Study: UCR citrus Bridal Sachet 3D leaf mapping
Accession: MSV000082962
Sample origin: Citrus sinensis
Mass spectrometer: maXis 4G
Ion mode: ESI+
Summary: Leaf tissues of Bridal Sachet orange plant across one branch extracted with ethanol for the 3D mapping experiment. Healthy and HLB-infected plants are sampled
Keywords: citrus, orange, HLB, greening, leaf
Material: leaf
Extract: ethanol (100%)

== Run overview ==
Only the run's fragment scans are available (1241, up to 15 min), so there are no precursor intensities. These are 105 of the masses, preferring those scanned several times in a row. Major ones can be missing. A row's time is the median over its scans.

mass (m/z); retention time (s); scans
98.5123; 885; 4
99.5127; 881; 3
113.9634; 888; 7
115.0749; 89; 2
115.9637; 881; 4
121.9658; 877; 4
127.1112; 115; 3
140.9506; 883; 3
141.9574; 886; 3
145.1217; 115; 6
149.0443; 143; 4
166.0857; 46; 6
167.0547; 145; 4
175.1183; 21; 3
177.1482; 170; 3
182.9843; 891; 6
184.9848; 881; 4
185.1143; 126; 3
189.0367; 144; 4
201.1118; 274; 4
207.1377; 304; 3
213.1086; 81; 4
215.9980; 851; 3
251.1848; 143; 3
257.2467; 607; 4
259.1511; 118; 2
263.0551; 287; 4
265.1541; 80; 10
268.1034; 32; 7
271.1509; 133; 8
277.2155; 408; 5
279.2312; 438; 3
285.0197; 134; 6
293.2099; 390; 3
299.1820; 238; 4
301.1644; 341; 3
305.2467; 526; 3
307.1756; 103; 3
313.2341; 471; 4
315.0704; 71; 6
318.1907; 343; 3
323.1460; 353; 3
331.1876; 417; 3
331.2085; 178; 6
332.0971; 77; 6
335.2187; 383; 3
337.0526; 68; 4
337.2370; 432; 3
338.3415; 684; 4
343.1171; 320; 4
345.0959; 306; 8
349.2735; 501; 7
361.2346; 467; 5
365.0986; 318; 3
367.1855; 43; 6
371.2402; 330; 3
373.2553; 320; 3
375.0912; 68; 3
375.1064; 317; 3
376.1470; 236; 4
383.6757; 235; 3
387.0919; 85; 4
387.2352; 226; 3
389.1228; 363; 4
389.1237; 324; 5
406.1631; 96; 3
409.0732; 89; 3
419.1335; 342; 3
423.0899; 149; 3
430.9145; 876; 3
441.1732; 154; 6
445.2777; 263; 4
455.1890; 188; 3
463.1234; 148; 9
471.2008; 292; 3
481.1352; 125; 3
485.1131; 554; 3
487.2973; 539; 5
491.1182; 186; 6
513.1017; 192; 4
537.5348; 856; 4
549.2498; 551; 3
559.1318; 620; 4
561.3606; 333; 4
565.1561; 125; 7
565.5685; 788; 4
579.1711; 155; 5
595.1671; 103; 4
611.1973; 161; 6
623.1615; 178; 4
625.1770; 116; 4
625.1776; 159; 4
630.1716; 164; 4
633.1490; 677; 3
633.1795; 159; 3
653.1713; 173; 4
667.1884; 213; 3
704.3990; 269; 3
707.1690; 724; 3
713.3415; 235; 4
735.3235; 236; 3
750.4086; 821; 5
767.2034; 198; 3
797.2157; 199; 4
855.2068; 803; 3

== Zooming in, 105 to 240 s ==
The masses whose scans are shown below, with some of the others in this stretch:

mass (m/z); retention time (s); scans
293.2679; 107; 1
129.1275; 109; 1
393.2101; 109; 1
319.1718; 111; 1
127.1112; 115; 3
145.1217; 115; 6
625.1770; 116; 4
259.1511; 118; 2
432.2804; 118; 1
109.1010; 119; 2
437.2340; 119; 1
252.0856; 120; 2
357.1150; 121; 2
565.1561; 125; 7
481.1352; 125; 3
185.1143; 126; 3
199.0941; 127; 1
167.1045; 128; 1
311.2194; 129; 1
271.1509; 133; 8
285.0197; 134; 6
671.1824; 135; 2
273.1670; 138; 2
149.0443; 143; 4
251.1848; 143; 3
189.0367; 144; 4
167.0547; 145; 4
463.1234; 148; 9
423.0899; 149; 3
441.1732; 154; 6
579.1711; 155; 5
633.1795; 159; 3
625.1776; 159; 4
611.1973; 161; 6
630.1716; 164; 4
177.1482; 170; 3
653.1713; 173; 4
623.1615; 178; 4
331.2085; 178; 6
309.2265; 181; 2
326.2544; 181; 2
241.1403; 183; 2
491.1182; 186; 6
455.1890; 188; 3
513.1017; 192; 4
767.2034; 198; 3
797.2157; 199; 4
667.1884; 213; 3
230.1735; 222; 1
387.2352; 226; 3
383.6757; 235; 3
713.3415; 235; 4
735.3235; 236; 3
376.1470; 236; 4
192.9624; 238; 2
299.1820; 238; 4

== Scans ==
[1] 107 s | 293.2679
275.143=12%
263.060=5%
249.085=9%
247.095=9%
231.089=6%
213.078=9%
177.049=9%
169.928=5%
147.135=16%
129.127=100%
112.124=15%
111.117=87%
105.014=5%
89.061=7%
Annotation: The ion is C16H37O4+. A better scan would help confirm this.
Fragment ions:
129.127: C8H17O+
111.117: C8H15+

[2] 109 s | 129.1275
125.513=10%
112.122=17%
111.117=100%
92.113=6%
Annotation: Likely formula C8H16O ([M+H]+, ion C8H17O+).
Fragment ions:
111.117: C8H15+ loss of H2O
Candidates for C8H16O [M+H]+, with the chance of each:
0.26 2,5-diethyloxolane, CCC1CCC(CC)O1
0.04 2,2,5,5-Tetramethyltetrahydrofuran, CC1(C)CCC(C)(C)O1
0.70 something else

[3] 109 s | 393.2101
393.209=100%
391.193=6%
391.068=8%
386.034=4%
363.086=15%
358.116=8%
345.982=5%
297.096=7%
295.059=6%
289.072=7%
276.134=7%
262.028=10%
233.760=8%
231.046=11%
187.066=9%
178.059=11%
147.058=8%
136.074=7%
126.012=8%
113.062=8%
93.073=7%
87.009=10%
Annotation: Best ion formula, uncertain: C16H34NaO9+. This ion alone may not settle the call.

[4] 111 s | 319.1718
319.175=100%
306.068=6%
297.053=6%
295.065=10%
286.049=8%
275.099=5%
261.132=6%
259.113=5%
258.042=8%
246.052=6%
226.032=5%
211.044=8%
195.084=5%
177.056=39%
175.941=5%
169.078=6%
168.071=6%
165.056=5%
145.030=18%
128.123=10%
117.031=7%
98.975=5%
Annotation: Best ion formula, uncertain: C13H28NaO7+. This ion alone may not settle the call.

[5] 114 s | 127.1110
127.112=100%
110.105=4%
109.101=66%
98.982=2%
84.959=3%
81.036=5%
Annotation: Likely formula C8H14O ([M+H]+, ion C8H15O+).
Fragment ions:
127.112: C8H15O+ precursor
109.101: C8H13+ loss of H2O

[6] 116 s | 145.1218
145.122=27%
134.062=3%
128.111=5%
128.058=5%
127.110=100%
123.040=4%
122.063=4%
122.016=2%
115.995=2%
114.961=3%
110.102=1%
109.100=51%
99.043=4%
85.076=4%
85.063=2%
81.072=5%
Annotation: The ion is C8H17O2+. A better scan would help confirm this.

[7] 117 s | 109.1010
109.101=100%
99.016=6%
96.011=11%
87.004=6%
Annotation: Best ion formula, uncertain: C8H13+. A better scan would help confirm this.

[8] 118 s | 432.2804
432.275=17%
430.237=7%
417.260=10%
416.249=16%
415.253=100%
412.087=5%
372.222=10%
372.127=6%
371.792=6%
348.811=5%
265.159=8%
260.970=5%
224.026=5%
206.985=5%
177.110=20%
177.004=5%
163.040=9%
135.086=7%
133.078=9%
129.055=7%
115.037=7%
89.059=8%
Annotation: Likely Nonaethylene glycol, OCCOCCOCCOCCOCCOCCOCCOCCOCCO (C18H38O10, [M+NH4]+). A better scan would help confirm this.
Fragment ions:
432.275: C18H42NO10+ precursor
416.249: C17H38NO10+ loss of CH4
415.253: C18H39O10+ loss of NH3
372.222: C15H34NO9+ loss of C3H8O
177.110: C8H17O4+
177.004: C5H5O7+
163.040: C9H7O3+
129.055: C6H9O3+
89.059: C4H9O2+
Candidates for C18H38O10 [M+NH4]+, with the chance of each:
0.81 Nonaethylene glycol, OCCOCCOCCOCCOCCOCCOCCOCCOCCO
0.19 something else

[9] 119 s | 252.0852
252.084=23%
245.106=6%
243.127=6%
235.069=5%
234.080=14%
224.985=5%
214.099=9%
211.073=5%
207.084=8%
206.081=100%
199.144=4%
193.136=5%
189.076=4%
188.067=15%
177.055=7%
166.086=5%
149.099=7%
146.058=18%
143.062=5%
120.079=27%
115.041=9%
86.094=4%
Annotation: Likely formula C12H13NO5 ([M+H]+, ion C12H14NO5+). A better scan would help confirm this.
Fragment ions:
252.084: C12H14NO5+ precursor
206.081: C11H12NO3+ loss of CH2O2
177.055: C10H9O3+ loss of C2H5NO2
166.086: C9H12NO2+ loss of C3H2O3
146.058: C9H8NO+ loss of C3H6O4
Candidates for C12H13NO5 [M+H]+, with the chance of each:
0.28 n-carboxyacetyl-d-phenylalanine, O=C(O)CC(=O)NC(Cc1ccccc1)C(=O)O
0.04 2-[(2-methoxy-2-oxoacetyl)amino]-3-phenylpropanoic acid, COC(=O)C(=O)NC(Cc1ccccc1)C(=O)O (in silico)
0.68 something else

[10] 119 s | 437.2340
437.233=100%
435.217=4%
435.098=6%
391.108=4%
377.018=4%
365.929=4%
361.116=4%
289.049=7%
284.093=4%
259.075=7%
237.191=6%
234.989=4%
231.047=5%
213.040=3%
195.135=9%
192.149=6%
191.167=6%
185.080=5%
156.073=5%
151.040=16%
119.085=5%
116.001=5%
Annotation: Elutes with scan 8, and together they fit one molecule, C18H38O10, as [M+NH4]+ there and [M+Na]+ here. The ion is then C18H38NaO10+.

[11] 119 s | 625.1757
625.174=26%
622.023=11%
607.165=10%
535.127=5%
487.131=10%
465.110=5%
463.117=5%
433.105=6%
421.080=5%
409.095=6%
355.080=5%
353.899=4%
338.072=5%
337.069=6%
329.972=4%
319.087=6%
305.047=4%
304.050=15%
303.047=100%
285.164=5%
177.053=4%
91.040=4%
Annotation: Best ion formula, uncertain: C28H33O16+. Class: Flavonoids.
Fragment ions:
625.174: C28H33O16+ precursor
607.165: C28H31O15+ loss of H2O
535.127: C21H27O16+ loss of C7H6
487.131: C17H27O16+ loss of C11H6
421.080: C12H21O16+
409.095: C15H21O13+
355.080: C19H15O7+
337.069: C19H13O6+
319.087: C9H19O12+
305.047: C11H13O10+
303.047: C15H11O7+
285.164: C22H21+
177.053: C10H9O3+

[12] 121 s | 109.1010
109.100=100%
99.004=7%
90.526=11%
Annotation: Best ion formula, uncertain: C8H13+. Possibly formed in the source.

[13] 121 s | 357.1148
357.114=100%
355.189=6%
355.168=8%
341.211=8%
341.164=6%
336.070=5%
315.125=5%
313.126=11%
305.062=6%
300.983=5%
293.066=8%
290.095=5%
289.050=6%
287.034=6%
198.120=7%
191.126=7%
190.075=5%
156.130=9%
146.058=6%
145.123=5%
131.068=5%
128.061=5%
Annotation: The ion is C14H22NaO9+. This ion alone may not settle the call.

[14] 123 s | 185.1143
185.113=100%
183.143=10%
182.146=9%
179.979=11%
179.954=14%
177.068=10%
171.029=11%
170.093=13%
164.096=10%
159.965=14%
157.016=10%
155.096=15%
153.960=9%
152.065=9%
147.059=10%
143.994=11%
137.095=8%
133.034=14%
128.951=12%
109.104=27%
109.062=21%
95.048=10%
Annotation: Best ion formula, uncertain: C6H13N6O+. This ion alone may not settle the call. Much of the strong signal is not assigned to this ion.

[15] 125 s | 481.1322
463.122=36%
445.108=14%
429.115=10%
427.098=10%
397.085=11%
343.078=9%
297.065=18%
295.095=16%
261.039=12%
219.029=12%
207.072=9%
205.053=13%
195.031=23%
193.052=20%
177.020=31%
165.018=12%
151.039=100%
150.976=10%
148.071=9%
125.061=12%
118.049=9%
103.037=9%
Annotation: Best ion formula, uncertain: C22H25O12+. This ion alone may not settle the call.
Fragment ions:
463.122: C22H23O11+ loss of H2O
445.108: C22H21O10+ loss of 2 H2O
427.098: C22H19O9+ loss of 3 H2O
343.078: C18H15O7+ loss of C4H10O5
295.095: C18H15O4+ loss of C4H10O8
261.039: C13H9O6+
219.029: C11H7O5+
165.018: C8H5O4+
151.039: C8H7O3+
103.037: C4H7O3+

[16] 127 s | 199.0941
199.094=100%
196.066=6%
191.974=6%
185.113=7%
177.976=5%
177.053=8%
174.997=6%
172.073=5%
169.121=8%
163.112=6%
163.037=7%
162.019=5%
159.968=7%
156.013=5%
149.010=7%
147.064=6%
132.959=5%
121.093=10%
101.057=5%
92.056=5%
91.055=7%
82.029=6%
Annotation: Best ion formula, uncertain: C8H16NaO4+. This ion alone may not settle the call.

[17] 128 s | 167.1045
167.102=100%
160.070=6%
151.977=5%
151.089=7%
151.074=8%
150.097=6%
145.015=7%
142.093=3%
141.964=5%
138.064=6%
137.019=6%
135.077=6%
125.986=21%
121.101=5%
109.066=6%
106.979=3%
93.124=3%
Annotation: Best ion formula, uncertain: C6H11N6+. A better scan would help confirm this.

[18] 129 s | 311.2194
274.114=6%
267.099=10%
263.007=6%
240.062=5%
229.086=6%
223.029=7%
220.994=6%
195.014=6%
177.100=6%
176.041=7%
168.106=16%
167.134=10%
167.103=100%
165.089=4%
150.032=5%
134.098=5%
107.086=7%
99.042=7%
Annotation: Best ion formula, uncertain: C16H32NaO4+. A better scan would help confirm this.
Fragment ions:
167.103: C8H16NaO2+ loss of C8H16O2
107.086: C8H11+
99.042: C3H8NaO2+

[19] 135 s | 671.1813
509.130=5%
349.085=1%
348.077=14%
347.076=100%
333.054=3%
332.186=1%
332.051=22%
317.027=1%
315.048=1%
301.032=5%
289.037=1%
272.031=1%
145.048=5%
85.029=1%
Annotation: Likely formula C29H34O18 ([M+H]+, ion C29H35O18+). Class: Flavonoids.
Fragment ions:
509.130: C23H25O13+ loss of C6H10O5
347.076: C17H15O8+
301.032: C15H9O7+
145.048: C6H9O4+
Candidates for C29H34O18 [M+H]+, with the chance of each:
0.08 COc1cc(-c2oc3cc(O)c(OC)c(O)c3c(=O)c2OC2OC(COC3OC(CO)C(O)C(O)C3O)C(O)C(O)C2O)ccc1O
0.03 Limocitrin 3-O-sophoroside, COc1cc(-c2oc3c(OC)c(O)cc(O)c3c(=O)c2OC2OC(CO)C(O)C(O)C2OC2OC(CO)C(O)C(O)C2O)ccc1O
0.03 COc1cc(-c2oc3c(OC)c(O)cc(O)c3c(=O)c2OC2OC(COC3OC(CO)C(O)C(O)C3O)C(O)C(O)C2O)ccc1O (in silico)
0.86 something else

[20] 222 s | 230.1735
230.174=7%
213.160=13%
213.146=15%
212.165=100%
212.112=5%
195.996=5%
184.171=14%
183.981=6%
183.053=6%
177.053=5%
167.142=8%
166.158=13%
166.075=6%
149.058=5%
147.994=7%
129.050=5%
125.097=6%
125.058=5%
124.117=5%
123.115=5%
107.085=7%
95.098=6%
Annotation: Likely formula C12H23NO3 ([M+H]+, ion C12H24NO3+).
Fragment ions:
230.174: C12H24NO3+ precursor
213.146: C12H21O3+ loss of NH3
212.165: C12H22NO2+ loss of H2O
167.142: C11H19O+ loss of CH5NO2
166.158: C11H20N+ loss of CH2O2 + H2O
125.097: C8H13O+ loss of C4H11NO2
125.058: C7H9O2+
123.115: C9H15+ loss of C3H9NO3
107.085: C8H11+

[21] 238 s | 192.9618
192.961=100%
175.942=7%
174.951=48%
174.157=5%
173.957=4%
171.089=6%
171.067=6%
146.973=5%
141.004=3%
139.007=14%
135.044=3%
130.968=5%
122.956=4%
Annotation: Precursor loses H2O to 174.951. Candidate ion formulas, none certain: C5H5O4S2+, score 0.24.

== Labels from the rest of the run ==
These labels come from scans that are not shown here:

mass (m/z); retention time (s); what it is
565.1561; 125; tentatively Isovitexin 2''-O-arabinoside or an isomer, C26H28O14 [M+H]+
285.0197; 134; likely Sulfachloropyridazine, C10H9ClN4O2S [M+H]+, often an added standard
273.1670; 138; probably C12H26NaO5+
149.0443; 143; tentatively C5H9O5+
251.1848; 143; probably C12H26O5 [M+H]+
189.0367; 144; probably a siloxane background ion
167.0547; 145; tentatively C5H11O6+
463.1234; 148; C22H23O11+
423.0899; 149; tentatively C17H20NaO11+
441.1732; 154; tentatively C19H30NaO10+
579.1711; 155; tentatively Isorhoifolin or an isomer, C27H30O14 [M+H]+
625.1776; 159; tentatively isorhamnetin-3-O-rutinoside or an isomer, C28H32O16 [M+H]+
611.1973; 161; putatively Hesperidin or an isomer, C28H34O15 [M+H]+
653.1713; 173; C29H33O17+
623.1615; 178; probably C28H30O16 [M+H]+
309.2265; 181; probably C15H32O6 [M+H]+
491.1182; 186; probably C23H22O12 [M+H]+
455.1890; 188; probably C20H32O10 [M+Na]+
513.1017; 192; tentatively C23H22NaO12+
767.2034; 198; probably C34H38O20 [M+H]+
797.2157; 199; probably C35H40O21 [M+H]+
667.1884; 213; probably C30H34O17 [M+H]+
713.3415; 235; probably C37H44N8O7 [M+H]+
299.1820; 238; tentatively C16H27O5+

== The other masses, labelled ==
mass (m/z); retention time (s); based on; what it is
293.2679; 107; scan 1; probably C16H37O4+
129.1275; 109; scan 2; probably C8H16O [M+H]+
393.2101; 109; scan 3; tentatively C16H34NaO9+, in a PEG-type series, so probably a contaminant
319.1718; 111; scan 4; tentatively C13H28NaO7+
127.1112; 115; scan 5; probably C8H14O [M+H]+
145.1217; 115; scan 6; probably C8H17O2+
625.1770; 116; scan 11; tentatively C28H33O16+
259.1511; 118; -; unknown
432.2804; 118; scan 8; likely Nonaethylene glycol, C18H38O10 [M+NH4]+, usually a lab contaminant
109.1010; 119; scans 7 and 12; tentatively C8H13+
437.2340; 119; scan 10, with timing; probably [M+Na]+ of the molecule that gives 432.2804 (likely Nonaethylene glycol), usually a lab contaminant
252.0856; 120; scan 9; probably C12H13NO5 [M+H]+
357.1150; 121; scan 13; probably C14H22NaO9+
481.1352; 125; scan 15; tentatively C22H25O12+
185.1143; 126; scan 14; tentatively C6H13N6O+ (the spectrum may be mixed)
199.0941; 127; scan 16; tentatively C8H16NaO4+
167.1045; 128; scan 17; tentatively C6H11N6+
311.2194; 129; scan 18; tentatively C16H32NaO4+
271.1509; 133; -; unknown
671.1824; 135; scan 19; probably C29H34O18 [M+H]+
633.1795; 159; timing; probably [M+Na]+ of the molecule that gives 611.1973 (putatively Hesperidin or an isomer)
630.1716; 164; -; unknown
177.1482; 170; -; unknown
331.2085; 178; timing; probably [M+Na]+ of the molecule that gives 309.2265 (C15H32O6)
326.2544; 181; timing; probably [M+NH4]+ of the molecule that gives 309.2265 (C15H32O6)
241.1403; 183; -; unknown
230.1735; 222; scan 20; probably C12H23NO3 [M+H]+
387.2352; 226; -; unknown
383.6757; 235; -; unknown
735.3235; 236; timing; probably [M+Na]+ of the molecule that gives 713.3415 (C37H44N8O7)
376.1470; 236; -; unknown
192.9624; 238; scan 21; unknown

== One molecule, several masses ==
- At 118 s, 2 masses probably come from one molecule, likely Nonaethylene glycol (C18H38O10), usually a lab contaminant: 432.2804 [M+NH4]+ and 437.2340 [M+Na]+.
- At 161 s, 2 masses probably come from one molecule, putatively Hesperidin or an isomer (C28H34O15): 611.1973 [M+H]+ and 633.1795 [M+Na]+.
- At 181 s, 3 masses probably come from one molecule, C15H32O6: 309.2265 [M+H]+, 331.2085 [M+Na]+ and 326.2544 [M+NH4]+.
- At 235 s, 2 masses probably come from one molecule, C37H44N8O7: 713.3415 [M+H]+ and 735.3235 [M+Na]+.